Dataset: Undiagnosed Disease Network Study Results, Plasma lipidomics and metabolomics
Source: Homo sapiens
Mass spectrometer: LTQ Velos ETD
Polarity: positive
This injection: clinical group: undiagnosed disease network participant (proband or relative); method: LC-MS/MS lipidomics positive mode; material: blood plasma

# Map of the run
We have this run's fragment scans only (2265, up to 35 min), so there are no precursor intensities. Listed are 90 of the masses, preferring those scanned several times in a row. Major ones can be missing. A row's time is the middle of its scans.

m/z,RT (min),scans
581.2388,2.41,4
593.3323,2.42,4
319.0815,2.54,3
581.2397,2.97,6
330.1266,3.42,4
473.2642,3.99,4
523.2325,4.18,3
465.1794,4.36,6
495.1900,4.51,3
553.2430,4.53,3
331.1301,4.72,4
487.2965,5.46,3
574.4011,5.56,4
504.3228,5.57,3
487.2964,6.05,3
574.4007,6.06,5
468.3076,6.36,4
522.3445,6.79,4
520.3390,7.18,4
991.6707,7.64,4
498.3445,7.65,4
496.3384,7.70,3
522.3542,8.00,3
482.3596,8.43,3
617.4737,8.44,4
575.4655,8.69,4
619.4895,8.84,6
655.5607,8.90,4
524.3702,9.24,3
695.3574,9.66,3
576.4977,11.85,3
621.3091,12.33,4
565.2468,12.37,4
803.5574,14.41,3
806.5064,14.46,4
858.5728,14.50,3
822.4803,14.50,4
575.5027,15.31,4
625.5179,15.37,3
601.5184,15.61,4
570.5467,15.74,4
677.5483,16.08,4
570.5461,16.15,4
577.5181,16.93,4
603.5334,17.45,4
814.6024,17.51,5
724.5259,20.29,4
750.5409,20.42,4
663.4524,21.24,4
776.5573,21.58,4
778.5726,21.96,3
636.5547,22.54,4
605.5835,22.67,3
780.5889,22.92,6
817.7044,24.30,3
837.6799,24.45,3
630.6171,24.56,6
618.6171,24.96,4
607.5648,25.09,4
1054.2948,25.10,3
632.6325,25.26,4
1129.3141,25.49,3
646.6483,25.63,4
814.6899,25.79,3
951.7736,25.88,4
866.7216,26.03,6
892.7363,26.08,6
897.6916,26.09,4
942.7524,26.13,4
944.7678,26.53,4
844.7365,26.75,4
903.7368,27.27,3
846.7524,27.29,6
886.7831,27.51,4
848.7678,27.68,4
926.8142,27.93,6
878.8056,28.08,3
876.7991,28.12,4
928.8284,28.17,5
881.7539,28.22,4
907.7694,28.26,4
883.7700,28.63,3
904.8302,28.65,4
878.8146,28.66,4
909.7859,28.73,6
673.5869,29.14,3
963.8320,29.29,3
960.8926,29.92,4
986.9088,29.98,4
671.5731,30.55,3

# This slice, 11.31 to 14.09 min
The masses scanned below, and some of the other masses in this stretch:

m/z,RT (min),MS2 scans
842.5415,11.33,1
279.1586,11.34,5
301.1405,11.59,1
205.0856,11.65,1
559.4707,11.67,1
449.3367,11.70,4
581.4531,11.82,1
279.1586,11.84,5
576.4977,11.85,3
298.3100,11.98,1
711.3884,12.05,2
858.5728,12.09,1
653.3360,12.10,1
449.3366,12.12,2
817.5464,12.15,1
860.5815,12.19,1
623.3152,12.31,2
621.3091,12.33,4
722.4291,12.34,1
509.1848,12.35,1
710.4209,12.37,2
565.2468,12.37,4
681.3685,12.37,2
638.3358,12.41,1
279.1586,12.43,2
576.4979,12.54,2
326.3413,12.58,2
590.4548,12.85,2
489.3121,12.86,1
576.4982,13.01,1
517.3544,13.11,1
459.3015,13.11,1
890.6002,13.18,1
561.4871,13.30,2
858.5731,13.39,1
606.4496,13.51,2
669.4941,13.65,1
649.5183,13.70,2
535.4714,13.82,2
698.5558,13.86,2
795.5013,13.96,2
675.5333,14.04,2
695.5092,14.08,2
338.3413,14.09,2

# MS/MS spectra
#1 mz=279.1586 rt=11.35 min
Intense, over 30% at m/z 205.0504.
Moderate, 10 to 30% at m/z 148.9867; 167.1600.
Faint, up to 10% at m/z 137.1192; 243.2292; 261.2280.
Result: Composition C16H23O4+; not identified further. A better scan would help confirm this. Some main peaks are unassigned, so the spectrum may be mixed.

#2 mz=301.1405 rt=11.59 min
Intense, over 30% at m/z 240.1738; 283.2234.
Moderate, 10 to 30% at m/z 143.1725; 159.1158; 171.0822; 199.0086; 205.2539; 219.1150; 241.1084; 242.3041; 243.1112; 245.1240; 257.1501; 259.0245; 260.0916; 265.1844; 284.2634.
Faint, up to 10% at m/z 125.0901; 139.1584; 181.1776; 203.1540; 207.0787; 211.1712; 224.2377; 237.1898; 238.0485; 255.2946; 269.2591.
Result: Tentative composition C16H22NaO4+. A better scan would help confirm this. Some main peaks are unassigned, so the spectrum may be mixed.

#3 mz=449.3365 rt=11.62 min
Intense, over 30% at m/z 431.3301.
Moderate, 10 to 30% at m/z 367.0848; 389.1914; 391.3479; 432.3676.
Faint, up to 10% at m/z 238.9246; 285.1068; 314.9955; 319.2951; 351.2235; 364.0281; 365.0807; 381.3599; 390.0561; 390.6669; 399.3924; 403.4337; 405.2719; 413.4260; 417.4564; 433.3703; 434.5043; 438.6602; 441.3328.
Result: Tentative composition C26H45N2O4+. A better scan would help confirm this.

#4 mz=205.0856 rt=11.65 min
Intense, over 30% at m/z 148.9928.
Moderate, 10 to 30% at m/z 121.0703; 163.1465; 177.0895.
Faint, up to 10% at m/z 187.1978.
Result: Composition C12H13O3+; not identified further. A better scan would help confirm this. Some main peaks are unassigned, so the spectrum may be mixed.

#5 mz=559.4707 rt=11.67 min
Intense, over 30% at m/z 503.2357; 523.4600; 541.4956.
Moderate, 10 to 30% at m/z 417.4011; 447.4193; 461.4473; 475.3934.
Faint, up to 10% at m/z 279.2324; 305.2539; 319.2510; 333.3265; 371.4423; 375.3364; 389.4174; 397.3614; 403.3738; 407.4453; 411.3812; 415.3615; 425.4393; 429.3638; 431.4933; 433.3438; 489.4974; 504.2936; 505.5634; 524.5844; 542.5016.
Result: Tentative composition C36H63O4+. A better scan would help confirm this. Some main peaks are unassigned, so the spectrum may be mixed.

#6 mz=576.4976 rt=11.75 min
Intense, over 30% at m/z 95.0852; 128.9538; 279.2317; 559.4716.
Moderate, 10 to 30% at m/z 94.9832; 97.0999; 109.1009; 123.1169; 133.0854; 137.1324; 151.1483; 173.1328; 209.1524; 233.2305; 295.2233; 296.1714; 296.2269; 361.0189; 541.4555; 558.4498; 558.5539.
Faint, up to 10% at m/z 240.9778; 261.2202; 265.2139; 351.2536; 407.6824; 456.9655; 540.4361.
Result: Composition C36H66NO4+; not identified further. (p = 0.99).
Peak formulas, by exact mass:
95.0852: C7H11+
109.1009: C8H13+
123.1169: C9H15+
137.1324: C10H17+
151.1483: C11H19+
173.1328: C13H17+
209.1524: C13H21O2+
261.2202: C18H29O+
279.2317: C18H31O2+
351.2536: C21H35O4+
559.4716: C36H63O4+ (loss of NH3)

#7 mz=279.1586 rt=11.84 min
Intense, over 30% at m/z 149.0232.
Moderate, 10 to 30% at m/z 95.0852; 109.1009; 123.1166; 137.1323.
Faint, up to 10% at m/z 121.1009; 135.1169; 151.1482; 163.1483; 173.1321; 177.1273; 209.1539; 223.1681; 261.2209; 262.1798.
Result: Composition C16H23O4+; not identified further. (p = 1.00). Likely class: Benzene and substituted derivatives.
Peak formulas, by exact mass:
95.0852: C7H11+ (loss of C9H12O4)
109.1009: C8H13+ (loss of C8H10O4)
123.1166: C9H15+ (loss of C7H8O4)
135.1169: C10H15+ (loss of C6H8O4)
137.1323: C10H17+ (loss of C6H6O4)
149.0232: C8H5O3+ (loss of C8H18O)
173.1321: C13H17+ (loss of C3H6O4)
209.1539: C13H21O2+ (loss of C3H2O2)
223.1681: C14H23O2+ (loss of C2O2)

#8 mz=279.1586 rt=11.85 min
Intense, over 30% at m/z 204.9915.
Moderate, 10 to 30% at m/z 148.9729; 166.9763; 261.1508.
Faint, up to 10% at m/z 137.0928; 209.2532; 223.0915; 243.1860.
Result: Composition C16H23O4+; not identified further. A better scan would help confirm this. Some main peaks are unassigned, so the spectrum may be mixed.

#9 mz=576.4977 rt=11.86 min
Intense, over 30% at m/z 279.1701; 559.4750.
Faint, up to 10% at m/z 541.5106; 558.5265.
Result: Composition C36H66NO4+; not identified further. A better scan would help confirm this.

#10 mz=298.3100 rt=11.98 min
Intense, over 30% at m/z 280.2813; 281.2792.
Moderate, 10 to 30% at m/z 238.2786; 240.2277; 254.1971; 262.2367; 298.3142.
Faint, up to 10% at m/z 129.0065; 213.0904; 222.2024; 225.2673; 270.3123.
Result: Tentative composition C19H40NO+. Some main peaks are unassigned, so the spectrum may be mixed.

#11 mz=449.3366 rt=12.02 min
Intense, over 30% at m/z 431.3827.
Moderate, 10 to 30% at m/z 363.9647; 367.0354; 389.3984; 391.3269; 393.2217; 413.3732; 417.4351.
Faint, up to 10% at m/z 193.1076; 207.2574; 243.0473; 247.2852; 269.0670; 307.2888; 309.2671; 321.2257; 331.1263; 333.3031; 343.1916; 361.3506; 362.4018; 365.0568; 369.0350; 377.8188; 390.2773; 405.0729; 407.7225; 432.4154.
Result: Tentative composition C26H45N2O4+. A better scan would help confirm this. Some main peaks are unassigned, so the spectrum may be mixed.

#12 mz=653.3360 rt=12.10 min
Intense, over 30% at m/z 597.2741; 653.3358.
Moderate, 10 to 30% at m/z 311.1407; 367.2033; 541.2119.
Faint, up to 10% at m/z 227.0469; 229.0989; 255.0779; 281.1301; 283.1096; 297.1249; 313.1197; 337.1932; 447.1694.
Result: Losses from the precursor: C4H8 to 597.2741. Formula candidates: C34H55O8P2+, score 0.47.

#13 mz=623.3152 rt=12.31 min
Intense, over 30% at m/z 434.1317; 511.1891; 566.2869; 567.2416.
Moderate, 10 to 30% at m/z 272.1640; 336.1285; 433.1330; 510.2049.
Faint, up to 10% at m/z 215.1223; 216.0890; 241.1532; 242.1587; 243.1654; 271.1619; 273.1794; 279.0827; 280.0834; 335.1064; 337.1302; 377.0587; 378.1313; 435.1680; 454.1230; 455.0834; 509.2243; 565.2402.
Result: Tentative composition C33H51O7P2+. What was isolated is the M+2 isotope of that ion.

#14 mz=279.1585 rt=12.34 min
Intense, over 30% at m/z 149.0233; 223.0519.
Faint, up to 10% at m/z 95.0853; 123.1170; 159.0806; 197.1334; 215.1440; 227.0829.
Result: Tentatively Dibutyl phthalate, CCCCOC(=O)c1ccccc1C(=O)OCCCC or a related isomer (C16H22O4, [M+H]+). (p = 0.59). Likely class: Benzene and substituted derivatives.
Peak formulas, by exact mass:
95.0853: C7H11+ (loss of C9H12O4)
149.0233: C8H5O3+ (loss of C8H18O)
159.0806: C11H11O+ (loss of C5H12O3)

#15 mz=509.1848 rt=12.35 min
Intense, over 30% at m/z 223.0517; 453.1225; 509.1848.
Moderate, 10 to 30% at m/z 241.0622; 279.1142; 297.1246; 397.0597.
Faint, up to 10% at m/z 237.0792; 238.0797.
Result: Reads as metal adduct ion. (p = 0.66)

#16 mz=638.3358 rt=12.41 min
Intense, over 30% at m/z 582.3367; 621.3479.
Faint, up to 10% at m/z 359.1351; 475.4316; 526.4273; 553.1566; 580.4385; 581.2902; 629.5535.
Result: Tentative composition C33H54NO7P2+. This ion alone may not settle the call. Some main peaks are unassigned, so the spectrum may be mixed.

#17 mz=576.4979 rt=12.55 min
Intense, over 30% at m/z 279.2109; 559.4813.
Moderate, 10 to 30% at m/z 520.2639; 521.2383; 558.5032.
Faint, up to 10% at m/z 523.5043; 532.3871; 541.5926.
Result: Tentative composition C36H66NO4+. A better scan would help confirm this. Some main peaks are unassigned, so the spectrum may be mixed.

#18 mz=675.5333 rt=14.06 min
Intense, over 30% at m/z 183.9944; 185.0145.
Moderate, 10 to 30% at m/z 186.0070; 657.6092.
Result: Tentative composition C37H74N2O6P+. What was isolated is the M+2 isotope of that ion.

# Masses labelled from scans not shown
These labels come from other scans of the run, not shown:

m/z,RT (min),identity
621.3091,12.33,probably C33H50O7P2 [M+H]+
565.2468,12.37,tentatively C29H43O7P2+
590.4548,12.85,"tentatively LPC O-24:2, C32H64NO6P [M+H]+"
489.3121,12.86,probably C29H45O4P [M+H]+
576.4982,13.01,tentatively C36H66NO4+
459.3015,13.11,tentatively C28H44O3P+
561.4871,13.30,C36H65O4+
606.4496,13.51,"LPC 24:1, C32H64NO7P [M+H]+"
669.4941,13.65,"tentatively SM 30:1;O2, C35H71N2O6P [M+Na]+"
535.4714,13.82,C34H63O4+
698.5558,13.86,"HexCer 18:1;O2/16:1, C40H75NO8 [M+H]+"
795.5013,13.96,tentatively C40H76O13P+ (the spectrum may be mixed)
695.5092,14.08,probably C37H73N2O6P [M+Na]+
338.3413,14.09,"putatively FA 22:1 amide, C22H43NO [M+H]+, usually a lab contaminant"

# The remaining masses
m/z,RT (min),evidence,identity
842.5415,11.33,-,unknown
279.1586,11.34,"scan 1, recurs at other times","probably C16H23O4+ (the spectrum may be mixed) (perhaps background, or a peak's tail)"
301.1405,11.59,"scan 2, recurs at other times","tentatively C16H22NaO4+ (the spectrum may be mixed) (perhaps background, or a peak's tail)"
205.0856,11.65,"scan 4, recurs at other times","probably C12H13O3+ (the spectrum may be mixed) (perhaps background, or a peak's tail)"
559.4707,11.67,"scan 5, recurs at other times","tentatively C36H63O4+ (the spectrum may be mixed) (perhaps background, or a peak's tail)"
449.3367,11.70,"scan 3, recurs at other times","tentatively C26H45N2O4+ (perhaps background, or a peak's tail)"
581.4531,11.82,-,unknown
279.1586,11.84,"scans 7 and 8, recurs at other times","C16H23O4+ (perhaps background, or a peak's tail)"
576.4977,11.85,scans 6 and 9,C36H66NO4+
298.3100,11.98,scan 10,tentatively C19H40NO+ (the spectrum may be mixed)
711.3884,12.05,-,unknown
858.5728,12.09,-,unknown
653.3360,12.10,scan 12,unknown
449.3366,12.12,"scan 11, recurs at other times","tentatively C26H45N2O4+ (the spectrum may be mixed) (perhaps background, or a peak's tail)"
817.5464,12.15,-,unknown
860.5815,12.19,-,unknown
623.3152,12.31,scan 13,perhaps an isotope peak of C33H51O7P2+
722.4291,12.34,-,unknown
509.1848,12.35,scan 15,probably a metal adduct ion
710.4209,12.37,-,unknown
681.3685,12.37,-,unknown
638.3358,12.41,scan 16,tentatively C33H54NO7P2+ (the spectrum may be mixed)
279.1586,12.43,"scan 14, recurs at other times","tentatively Dibutyl phthalate or an isomer, C16H22O4 [M+H]+, usually a lab contaminant (perhaps background, or a peak's tail)"
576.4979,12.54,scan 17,tentatively C36H66NO4+ (the spectrum may be mixed)
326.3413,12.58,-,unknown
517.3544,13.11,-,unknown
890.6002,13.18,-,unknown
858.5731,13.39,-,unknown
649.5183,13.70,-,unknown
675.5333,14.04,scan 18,perhaps an isotope peak of C37H74N2O6P+